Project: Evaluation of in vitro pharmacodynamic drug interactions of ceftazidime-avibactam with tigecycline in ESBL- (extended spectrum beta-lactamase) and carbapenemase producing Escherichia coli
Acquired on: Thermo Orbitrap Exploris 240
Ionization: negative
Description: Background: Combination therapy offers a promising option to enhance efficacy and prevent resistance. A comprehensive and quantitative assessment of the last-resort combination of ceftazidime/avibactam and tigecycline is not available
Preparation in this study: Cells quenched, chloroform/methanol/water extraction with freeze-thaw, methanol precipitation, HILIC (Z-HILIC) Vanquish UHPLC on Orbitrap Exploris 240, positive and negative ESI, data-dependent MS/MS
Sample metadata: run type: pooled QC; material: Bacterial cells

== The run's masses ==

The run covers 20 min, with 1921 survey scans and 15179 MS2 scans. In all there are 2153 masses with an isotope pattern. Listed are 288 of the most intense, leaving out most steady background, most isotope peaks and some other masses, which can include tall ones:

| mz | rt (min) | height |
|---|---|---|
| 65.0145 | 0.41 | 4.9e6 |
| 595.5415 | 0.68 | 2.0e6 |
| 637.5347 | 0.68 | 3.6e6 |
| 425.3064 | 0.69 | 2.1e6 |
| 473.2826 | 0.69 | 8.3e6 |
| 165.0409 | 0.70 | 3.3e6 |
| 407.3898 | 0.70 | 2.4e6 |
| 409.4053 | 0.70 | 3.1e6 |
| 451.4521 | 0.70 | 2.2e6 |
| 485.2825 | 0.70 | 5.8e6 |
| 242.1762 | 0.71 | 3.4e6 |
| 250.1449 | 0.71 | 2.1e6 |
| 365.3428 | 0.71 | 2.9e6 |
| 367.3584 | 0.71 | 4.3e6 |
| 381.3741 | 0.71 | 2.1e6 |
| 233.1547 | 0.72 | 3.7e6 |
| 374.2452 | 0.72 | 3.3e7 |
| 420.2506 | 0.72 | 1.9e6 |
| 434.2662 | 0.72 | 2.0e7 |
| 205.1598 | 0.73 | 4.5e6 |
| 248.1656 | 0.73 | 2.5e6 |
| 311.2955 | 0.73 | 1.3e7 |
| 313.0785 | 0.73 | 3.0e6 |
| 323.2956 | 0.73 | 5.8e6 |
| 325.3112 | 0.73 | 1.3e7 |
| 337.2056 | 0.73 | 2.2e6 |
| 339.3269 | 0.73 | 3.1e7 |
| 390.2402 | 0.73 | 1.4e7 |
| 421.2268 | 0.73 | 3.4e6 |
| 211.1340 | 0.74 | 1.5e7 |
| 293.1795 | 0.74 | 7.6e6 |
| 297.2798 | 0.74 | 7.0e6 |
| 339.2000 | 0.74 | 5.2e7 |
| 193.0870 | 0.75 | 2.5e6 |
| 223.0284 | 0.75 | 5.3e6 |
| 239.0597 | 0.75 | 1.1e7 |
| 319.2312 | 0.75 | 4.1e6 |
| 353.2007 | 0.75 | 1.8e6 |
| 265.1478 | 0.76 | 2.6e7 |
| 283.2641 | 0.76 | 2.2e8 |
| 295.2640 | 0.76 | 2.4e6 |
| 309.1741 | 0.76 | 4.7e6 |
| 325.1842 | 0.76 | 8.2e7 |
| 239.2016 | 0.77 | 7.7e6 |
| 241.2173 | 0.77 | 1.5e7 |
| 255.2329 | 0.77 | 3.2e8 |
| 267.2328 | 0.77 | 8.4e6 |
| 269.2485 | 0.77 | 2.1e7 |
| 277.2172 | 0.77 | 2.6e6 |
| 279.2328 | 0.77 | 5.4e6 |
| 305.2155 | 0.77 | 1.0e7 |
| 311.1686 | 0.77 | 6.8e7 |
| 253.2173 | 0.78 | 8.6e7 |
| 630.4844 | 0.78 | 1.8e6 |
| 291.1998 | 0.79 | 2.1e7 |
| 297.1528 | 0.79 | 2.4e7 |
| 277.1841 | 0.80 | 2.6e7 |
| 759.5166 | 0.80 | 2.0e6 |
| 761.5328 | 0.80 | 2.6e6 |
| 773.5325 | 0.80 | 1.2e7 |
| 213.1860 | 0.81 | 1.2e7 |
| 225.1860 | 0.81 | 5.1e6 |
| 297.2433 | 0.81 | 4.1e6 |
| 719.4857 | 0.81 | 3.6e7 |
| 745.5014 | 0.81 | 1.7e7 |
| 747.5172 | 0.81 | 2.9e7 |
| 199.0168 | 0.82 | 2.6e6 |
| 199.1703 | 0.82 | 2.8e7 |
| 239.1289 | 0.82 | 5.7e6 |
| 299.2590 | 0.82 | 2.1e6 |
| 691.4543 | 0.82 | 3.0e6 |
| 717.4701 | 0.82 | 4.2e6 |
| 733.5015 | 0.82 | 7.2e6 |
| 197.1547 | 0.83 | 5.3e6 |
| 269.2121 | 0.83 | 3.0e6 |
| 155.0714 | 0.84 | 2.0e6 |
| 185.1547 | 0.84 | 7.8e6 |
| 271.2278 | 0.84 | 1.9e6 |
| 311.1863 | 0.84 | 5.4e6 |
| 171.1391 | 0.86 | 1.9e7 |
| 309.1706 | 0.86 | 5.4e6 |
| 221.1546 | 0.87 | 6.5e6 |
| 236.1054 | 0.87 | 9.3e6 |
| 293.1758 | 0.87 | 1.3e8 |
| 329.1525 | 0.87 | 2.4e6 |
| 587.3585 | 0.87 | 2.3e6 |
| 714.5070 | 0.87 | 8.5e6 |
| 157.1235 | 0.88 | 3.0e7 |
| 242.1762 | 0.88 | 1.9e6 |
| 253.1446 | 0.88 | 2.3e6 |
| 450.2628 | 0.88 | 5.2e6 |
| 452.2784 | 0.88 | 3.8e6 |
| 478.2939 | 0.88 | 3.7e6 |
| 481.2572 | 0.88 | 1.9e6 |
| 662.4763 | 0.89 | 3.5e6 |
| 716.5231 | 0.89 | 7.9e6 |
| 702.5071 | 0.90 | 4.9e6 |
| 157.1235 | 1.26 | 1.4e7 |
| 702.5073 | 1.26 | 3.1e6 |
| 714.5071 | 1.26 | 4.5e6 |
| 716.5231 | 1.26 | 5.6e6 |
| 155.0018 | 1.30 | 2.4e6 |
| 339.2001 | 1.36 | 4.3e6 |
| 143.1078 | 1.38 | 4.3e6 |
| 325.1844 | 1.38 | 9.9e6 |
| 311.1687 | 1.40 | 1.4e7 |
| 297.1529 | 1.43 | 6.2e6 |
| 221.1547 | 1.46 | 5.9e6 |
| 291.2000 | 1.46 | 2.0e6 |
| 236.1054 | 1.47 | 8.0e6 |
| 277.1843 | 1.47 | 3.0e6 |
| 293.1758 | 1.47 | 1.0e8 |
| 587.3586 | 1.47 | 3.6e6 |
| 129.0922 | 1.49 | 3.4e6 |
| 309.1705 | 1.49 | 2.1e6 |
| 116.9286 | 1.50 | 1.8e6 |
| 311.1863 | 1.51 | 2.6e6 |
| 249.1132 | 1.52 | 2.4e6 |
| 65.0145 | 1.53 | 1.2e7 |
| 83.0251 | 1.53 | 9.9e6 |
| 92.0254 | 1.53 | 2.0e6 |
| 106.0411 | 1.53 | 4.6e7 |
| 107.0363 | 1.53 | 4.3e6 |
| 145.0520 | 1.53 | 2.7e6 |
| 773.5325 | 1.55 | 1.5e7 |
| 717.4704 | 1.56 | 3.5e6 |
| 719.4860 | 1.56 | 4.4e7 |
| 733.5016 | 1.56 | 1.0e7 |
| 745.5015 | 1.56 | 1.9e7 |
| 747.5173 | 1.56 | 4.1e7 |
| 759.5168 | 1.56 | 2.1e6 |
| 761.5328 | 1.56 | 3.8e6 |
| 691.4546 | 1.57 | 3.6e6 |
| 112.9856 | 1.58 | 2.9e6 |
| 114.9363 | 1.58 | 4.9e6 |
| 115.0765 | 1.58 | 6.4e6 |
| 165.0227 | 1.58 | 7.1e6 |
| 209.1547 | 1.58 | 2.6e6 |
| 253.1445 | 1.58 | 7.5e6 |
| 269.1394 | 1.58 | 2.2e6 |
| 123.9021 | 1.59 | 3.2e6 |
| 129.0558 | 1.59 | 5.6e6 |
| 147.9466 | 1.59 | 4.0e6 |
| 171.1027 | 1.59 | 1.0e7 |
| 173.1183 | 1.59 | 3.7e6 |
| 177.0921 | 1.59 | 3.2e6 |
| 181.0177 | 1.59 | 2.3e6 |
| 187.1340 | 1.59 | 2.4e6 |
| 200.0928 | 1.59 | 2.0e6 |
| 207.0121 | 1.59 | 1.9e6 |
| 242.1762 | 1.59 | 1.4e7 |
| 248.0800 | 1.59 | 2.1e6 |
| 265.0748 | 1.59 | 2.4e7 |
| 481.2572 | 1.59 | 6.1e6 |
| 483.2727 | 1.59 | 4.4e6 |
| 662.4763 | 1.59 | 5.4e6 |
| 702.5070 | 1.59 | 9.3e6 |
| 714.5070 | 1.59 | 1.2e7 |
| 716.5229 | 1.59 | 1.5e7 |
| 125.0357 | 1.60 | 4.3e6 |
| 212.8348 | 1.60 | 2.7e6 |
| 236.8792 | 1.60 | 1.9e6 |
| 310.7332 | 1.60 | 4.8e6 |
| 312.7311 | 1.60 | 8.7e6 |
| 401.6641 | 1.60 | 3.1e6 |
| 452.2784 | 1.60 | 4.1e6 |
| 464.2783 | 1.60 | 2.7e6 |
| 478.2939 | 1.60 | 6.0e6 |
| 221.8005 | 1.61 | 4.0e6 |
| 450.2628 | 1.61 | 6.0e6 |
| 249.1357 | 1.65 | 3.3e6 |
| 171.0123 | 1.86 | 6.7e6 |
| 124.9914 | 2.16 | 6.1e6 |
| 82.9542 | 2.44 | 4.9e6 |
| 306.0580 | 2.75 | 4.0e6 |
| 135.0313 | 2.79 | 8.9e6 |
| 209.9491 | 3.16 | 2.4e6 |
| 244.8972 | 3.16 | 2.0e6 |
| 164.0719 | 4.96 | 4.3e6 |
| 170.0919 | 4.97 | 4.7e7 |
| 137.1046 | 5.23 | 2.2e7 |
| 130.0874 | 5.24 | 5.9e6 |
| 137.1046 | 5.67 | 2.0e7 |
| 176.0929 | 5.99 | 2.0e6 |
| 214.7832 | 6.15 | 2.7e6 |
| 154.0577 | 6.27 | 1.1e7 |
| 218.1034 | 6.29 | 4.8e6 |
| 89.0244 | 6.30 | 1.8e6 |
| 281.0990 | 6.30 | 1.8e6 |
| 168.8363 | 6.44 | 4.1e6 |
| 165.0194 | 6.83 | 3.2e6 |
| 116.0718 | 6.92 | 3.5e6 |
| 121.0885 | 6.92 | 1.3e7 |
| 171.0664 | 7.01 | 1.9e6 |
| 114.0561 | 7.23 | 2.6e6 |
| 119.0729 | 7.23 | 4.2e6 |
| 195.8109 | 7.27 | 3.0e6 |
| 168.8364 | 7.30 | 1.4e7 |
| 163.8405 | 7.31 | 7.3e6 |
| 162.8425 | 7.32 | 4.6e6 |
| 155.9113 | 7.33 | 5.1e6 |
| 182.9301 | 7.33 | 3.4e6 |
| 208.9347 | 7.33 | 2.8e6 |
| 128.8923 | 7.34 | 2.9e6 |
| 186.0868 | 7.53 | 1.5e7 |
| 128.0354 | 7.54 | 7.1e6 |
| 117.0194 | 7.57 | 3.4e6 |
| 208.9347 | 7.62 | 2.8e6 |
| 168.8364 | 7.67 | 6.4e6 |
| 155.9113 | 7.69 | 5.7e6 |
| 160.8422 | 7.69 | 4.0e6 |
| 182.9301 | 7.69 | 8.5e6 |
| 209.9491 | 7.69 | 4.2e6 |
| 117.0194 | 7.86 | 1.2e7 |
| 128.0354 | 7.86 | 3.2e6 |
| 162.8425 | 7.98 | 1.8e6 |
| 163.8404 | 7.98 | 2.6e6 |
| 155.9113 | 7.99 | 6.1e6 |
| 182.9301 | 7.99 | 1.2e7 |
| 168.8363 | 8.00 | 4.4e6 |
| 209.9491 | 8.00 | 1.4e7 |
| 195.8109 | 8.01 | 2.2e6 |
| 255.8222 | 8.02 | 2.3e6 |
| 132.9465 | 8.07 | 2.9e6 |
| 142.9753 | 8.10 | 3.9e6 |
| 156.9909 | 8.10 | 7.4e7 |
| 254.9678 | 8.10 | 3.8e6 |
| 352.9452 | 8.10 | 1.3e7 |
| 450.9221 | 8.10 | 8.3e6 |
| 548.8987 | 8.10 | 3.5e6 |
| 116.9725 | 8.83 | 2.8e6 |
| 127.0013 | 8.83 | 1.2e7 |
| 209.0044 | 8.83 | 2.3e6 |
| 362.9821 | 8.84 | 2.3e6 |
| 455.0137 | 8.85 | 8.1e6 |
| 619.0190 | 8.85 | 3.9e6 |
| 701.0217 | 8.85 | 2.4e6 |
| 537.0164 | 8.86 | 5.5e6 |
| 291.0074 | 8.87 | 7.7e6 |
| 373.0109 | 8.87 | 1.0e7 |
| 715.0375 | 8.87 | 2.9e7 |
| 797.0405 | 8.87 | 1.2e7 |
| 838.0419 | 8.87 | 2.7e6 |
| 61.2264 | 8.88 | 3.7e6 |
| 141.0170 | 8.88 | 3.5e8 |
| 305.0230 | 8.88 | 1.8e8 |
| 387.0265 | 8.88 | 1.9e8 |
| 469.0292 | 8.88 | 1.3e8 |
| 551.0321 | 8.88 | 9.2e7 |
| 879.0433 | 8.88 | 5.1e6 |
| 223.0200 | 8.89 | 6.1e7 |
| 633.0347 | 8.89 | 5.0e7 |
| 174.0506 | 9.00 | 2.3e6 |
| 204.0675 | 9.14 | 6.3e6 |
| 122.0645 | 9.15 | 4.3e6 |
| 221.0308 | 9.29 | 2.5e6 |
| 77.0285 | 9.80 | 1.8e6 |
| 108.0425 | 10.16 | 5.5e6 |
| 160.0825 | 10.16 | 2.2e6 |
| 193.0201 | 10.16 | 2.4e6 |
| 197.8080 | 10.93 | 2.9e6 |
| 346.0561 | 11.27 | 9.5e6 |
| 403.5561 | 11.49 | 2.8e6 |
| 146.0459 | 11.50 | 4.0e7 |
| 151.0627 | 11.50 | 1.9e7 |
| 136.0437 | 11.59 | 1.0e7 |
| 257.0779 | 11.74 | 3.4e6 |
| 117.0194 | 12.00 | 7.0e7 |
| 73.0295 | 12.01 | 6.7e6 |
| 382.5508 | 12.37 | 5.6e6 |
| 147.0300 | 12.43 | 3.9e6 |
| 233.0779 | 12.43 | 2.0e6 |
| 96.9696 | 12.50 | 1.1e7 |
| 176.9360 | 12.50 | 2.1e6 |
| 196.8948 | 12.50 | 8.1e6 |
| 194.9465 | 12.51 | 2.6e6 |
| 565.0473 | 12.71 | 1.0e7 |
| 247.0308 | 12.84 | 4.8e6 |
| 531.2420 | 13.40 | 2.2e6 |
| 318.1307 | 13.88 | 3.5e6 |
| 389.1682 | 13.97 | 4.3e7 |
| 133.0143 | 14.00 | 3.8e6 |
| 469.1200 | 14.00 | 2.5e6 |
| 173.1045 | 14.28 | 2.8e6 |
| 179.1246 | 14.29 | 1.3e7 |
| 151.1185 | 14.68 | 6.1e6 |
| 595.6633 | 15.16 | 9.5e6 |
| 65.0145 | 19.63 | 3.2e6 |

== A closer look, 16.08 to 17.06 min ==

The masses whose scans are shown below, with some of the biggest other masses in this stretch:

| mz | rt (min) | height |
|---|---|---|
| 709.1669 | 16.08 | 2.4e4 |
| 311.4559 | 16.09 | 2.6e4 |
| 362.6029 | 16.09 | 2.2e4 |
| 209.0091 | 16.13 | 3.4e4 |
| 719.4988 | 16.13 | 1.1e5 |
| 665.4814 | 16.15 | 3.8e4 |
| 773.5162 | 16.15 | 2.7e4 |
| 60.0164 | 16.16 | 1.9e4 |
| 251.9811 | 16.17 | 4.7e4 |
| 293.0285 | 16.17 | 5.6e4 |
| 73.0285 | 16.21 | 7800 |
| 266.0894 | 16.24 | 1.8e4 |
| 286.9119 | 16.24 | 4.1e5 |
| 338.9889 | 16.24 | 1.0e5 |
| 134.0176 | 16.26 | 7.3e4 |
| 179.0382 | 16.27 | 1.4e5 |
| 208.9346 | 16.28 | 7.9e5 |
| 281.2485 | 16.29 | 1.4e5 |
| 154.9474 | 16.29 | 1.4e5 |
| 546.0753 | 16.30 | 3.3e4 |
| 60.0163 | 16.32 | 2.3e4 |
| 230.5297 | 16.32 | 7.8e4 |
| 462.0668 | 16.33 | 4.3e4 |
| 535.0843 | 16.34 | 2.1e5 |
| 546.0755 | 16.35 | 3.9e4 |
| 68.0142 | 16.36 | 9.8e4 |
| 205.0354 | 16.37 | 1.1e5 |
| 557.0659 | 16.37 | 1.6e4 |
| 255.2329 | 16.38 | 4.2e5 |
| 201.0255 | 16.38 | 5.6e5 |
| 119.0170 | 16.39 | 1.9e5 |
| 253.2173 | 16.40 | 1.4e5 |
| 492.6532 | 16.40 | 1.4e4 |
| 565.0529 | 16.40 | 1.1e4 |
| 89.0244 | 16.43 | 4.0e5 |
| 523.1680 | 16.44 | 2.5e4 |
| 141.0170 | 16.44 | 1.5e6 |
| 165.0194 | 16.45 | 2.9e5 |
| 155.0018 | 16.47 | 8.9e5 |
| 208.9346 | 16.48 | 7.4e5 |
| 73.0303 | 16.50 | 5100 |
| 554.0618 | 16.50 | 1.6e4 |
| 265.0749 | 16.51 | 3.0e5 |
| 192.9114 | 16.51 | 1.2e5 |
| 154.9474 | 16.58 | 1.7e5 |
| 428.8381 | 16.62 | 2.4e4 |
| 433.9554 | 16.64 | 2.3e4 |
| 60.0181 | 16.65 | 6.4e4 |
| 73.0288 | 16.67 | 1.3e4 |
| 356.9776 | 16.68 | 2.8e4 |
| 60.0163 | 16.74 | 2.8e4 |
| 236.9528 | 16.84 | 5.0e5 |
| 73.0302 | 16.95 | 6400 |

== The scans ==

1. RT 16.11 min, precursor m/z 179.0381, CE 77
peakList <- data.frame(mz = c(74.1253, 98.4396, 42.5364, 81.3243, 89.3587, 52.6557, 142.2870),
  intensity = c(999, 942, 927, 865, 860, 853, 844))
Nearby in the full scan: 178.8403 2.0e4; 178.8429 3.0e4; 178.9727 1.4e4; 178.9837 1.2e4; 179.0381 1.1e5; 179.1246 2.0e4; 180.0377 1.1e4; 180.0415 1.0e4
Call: Best ion formula, uncertain: C6H11O4S-. This scan alone may not settle the call. Some main peaks are unassigned, so the spectrum may be mixed.

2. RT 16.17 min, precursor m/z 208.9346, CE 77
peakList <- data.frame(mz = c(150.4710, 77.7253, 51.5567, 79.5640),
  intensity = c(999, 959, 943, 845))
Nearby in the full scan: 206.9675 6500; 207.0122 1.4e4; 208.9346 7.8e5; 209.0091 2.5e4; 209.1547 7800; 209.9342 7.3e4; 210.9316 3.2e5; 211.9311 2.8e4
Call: Best ion formula, uncertain: C5H3Cl2N2OS-. This scan alone may not settle the call. Some main peaks are unassigned, so the spectrum may be mixed.

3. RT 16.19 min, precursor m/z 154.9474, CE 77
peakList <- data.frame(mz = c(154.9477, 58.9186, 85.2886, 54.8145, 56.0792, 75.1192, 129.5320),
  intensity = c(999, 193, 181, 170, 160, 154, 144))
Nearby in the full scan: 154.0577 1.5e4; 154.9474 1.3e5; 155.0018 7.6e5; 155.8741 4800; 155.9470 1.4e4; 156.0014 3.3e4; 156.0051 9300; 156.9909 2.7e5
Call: Best ion formula, uncertain: C2H3O4S2-. This scan alone may not settle the call. Some main peaks are unassigned, so the spectrum may be mixed. The spectrum may be mixed.

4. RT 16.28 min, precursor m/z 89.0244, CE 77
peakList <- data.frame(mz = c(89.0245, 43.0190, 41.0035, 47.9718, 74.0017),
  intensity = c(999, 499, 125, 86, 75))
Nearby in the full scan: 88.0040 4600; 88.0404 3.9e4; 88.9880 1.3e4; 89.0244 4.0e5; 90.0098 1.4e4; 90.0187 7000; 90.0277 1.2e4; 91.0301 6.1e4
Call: The ion is C3H5O3-. Estimated probability 1.00.
Peaks: 41.0035 C2HO- loss of CH4O2; 43.0190 C2H3O- loss of CH2O2; 89.0245 precursor

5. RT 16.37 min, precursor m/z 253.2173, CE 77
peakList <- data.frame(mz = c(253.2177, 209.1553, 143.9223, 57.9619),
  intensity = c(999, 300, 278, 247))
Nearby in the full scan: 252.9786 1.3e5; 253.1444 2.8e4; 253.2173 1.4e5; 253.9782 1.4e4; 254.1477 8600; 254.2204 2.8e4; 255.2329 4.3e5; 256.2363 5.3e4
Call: Likely formula C16H30O2 ([M-H]-, ion C16H29O2-). The spectrum may be mixed.

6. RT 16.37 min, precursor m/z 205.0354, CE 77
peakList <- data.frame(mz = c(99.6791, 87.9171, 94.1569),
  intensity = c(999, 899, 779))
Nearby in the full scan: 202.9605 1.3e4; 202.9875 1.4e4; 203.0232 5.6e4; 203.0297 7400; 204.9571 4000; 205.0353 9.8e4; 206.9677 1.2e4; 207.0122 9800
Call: The ion is C7H9O7-. This scan alone may not settle the call. Some main peaks are unassigned, so the spectrum may be mixed.

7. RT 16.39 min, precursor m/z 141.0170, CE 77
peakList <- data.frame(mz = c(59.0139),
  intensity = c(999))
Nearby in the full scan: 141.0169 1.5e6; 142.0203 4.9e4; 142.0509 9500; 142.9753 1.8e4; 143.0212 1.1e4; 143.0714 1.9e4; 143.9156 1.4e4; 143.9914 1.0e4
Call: Best ion formula, uncertain: C4H6NaO4-. This ion alone may not settle the call. Estimated probability 0.84.
Peaks: 59.0139 C2H3O2- loss of C2H3NaO2

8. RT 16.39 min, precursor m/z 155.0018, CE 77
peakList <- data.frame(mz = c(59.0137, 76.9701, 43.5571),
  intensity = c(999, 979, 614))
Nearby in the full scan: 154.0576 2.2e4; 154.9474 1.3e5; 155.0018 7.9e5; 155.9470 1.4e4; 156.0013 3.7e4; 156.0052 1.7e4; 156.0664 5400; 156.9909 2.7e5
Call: Best ion formula, uncertain: C3H7O5S-. Estimated probability 0.72.
Possible structures (probability): LLQ, O=S(=O)(O)CC(O)CO as [M-H]- 0.06; methyl hydroxymethanesulfinate, COS(=O)CO as [M+HCOO]- 0.04; 1,2,3-trihydroxypropane-1-sulfinic acid, O=S(O)C(O)C(O)CO as [M-H]- 0.04; not listed 0.86
Peaks: 59.0137 C2H3O2- loss of CH4O3S; 76.9701 CHO2S- loss of C2H6O3

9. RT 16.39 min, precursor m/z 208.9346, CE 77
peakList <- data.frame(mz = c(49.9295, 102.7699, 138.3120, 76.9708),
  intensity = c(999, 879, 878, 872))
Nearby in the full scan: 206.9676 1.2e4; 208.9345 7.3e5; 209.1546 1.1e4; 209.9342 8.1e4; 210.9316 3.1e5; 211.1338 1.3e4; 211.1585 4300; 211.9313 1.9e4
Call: Best ion formula, uncertain: C5H3Cl2N2OS-. This scan alone may not settle the call. Some main peaks are unassigned, so the spectrum may be mixed.

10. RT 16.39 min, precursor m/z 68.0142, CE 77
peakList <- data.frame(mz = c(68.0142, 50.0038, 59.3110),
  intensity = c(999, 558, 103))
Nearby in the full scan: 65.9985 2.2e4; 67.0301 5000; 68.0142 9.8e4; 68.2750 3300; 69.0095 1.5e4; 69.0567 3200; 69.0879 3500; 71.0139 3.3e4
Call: Likely formula C3H3NO ([M-H]-, ion C3H2NO-). This scan alone may not settle the call. Estimated probability 0.86.
Peaks: 50.0038 C3N- loss of H2O; 68.0142 precursor

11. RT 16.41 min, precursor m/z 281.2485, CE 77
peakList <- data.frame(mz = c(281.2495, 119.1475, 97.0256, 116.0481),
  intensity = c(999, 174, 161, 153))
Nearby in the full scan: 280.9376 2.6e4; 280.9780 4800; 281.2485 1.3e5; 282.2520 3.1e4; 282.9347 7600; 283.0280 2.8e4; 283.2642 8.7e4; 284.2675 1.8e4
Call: The ion is C18H33O2-.

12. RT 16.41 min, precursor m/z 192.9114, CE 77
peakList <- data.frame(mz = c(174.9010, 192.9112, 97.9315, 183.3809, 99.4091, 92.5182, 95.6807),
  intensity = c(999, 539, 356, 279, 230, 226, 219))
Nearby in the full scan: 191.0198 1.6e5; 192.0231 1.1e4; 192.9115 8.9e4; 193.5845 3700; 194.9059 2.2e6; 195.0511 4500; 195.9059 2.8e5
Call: Likely inorganic or metal-containing ion. This scan alone may not settle the call. Estimated probability 0.78.

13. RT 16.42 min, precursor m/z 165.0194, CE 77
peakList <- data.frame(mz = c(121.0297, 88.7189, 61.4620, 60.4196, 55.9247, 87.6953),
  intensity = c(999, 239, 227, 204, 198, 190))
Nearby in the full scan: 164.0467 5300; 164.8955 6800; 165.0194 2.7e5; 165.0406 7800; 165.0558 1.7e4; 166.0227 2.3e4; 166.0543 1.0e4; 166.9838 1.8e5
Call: The ion is C8H5O4-. This scan alone may not settle the call. Some main peaks are unassigned, so the spectrum may be mixed.

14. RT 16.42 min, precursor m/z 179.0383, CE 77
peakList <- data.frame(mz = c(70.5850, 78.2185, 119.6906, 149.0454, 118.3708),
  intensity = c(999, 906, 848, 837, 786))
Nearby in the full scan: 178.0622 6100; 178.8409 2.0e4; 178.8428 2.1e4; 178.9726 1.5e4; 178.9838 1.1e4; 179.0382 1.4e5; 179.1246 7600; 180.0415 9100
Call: Best ion formula, uncertain: C6H11O4S-. This scan alone may not settle the call. Some main peaks are unassigned, so the spectrum may be mixed.

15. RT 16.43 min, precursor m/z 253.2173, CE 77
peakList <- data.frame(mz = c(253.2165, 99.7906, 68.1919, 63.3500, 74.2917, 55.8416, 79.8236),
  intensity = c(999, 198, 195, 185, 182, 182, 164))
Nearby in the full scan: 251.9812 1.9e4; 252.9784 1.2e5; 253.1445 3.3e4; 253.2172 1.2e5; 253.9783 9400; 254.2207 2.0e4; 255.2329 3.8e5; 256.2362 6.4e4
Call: The ion is C16H29O2-. This scan alone may not settle the call. Some main peaks are unassigned, so the spectrum may be mixed. The spectrum may be mixed.

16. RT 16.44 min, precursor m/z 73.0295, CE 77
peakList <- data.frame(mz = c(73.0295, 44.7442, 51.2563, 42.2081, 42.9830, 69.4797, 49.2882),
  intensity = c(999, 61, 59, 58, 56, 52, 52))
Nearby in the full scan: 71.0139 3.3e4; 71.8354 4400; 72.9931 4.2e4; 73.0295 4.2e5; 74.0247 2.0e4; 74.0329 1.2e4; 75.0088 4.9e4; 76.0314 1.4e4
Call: The ion is C3H5O2-. This scan alone may not settle the call.

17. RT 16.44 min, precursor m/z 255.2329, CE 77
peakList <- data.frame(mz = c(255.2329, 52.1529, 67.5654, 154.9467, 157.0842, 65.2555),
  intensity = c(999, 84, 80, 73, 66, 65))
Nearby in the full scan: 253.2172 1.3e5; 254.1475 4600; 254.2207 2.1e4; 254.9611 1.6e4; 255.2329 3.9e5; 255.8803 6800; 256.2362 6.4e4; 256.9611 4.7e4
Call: The ion is C16H31O2-. This scan alone may not settle the call.

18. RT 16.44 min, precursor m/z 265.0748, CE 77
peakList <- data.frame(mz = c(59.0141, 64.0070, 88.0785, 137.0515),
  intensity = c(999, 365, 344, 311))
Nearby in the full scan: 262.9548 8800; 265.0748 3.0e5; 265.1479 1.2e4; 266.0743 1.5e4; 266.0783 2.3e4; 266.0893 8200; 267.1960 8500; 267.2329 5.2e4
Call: Best ion formula, uncertain: C10H17O6S-. This scan alone may not settle the call. Some main peaks are unassigned, so the spectrum may be mixed.

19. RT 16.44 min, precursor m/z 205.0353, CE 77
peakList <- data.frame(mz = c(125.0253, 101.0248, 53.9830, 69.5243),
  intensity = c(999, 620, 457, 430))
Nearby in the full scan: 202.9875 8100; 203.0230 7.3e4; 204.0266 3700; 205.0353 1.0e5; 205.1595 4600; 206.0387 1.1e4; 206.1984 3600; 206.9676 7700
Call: Likely formula C7H10O7 ([M-H]-, ion C7H9O7-). This scan alone may not settle the call. Estimated probability 0.73.
Possible structures for C7H10O7 [M-H]- (probability): Homocitric acid, O=C(O)CCC(O)(CC(=O)O)C(=O)O 0.32; 3-(carboxymethyl)-3-hydroxypentanedioic acid, O=C(O)CC(O)(CC(=O)O)CC(=O)O 0.18; 2-methylcitrate, CC(C(=O)O)C(O)(CC(=O)O)C(=O)O 0.08; not listed 0.42
Peaks: 101.0248 C4H5O3- loss of C3H4O4; 125.0253 C6H5O3- loss of CH4O4

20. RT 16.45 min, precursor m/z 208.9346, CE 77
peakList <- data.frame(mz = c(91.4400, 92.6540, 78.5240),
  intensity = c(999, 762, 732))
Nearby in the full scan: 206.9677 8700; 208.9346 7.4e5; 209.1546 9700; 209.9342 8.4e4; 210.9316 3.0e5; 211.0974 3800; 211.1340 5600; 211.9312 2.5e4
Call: Best ion formula, uncertain: C5H3Cl2N2OS-. This scan alone may not settle the call. Some main peaks are unassigned, so the spectrum may be mixed.

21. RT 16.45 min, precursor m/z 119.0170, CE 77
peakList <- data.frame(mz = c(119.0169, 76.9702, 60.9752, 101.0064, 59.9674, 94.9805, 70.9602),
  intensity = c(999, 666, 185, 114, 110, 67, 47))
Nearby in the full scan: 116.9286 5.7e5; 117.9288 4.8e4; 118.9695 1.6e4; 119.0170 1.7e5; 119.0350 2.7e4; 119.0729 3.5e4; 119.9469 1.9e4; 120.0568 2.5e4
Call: Best ion formula, uncertain: C4H7O2S-. Estimated probability 0.51. Likely class: Sulfonyls.
Peaks: 60.9752 CHOS- loss of C3H6O; 76.9702 CHO2S- loss of C3H6; 101.0064 C4H5OS- loss of H2O; 119.0169 precursor

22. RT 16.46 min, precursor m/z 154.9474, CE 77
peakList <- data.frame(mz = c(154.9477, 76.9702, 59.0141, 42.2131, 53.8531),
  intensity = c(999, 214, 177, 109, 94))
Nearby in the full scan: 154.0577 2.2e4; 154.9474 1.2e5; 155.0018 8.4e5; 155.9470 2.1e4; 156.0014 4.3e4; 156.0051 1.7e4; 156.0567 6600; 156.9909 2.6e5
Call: The ion is C2H3O4S2-. This scan alone may not settle the call. Estimated probability 0.91. The spectrum may be mixed.
Peaks: 59.0141 C2H3O2- loss of O2S2; 76.9702 CHO2S- loss of CH2O2S; 154.9477 precursor

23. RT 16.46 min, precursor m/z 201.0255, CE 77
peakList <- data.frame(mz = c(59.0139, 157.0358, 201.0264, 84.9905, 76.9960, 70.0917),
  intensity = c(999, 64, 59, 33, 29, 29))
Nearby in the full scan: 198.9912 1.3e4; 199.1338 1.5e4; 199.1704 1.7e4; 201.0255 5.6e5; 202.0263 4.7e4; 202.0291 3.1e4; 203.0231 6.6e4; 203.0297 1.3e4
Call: Ranked ion formulas (unconfirmed): C5H13O4S2- 0.10.

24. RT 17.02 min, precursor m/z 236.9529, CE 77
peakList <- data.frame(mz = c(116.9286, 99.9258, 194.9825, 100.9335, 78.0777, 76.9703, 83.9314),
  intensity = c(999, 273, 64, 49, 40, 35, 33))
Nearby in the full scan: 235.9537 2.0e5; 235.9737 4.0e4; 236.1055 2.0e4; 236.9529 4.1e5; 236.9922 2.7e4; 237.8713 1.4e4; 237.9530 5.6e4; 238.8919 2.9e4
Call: Likely inorganic or metal-containing ion. This scan alone may not settle the call. Estimated probability 0.78.

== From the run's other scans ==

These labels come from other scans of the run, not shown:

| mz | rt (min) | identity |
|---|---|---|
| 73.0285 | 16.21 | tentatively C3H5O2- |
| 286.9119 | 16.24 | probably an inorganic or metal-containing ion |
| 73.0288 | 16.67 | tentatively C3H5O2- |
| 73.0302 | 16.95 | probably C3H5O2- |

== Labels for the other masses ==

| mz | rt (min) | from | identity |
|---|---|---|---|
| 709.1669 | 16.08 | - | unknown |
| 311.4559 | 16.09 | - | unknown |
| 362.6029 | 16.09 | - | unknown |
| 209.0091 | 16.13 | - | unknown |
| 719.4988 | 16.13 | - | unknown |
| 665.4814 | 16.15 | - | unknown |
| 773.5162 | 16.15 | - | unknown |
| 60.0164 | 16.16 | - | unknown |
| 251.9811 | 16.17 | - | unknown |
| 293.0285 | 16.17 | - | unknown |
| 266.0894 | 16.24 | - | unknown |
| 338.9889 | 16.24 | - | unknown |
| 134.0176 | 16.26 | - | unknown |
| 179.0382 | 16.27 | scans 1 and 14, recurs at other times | tentatively C6H11O4S- (the spectrum may be mixed) (perhaps background, or a peak's tail) |
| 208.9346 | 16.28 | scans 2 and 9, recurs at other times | tentatively C5H3Cl2N2OS- (the spectrum may be mixed) (perhaps background, or a peak's tail) |
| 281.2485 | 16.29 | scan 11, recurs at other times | probably C18H33O2- (perhaps background, or a peak's tail) |
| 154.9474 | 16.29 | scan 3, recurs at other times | tentatively C2H3O4S2- (the spectrum may be mixed) (perhaps background, or a peak's tail) |
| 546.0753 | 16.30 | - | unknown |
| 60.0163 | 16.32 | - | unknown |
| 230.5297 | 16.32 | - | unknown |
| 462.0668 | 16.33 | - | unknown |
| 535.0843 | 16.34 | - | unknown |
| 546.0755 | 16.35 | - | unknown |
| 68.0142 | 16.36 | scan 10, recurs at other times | probably C3H3NO [M-H]- (perhaps background, or a peak's tail) |
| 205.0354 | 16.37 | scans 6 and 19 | probably C7H10O7 [M-H]- |
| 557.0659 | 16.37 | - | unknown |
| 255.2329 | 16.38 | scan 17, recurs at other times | probably C16H31O2- (perhaps background, or a peak's tail) |
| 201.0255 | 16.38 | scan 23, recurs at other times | unknown (perhaps background, or a peak's tail) |
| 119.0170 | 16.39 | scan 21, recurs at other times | tentatively C4H7O2S- (perhaps background, or a peak's tail) |
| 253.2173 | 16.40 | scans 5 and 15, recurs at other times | probably C16H30O2 [M-H]- (the spectrum may be mixed) (perhaps background, or a peak's tail) |
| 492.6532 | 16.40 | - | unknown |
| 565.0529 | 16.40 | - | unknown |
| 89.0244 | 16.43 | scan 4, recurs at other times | C3H5O3- (perhaps background, or a peak's tail) |
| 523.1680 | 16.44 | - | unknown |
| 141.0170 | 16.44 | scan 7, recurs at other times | tentatively C4H6NaO4- (perhaps background, or a peak's tail) |
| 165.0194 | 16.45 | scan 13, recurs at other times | probably C8H5O4- (the spectrum may be mixed) (perhaps background, or a peak's tail) |
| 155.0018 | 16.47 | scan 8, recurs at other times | tentatively C3H7O5S- (perhaps background, or a peak's tail) |
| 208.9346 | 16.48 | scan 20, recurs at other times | tentatively C5H3Cl2N2OS- (the spectrum may be mixed) (perhaps background, or a peak's tail) |
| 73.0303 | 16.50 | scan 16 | probably C3H5O2- |
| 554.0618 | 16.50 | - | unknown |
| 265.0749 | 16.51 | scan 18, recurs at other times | tentatively C10H17O6S- (the spectrum may be mixed) (perhaps background, or a peak's tail) |
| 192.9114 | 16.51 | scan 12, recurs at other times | probably an inorganic or metal-containing ion (perhaps background, or a peak's tail) |
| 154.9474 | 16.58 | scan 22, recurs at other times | probably C2H3O4S2- (the spectrum may be mixed) (perhaps background, or a peak's tail) |
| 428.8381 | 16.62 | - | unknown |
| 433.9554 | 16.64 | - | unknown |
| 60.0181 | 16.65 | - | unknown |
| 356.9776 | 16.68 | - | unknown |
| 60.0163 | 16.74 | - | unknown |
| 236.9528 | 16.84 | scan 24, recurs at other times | probably an inorganic or metal-containing ion (perhaps background, or a peak's tail) |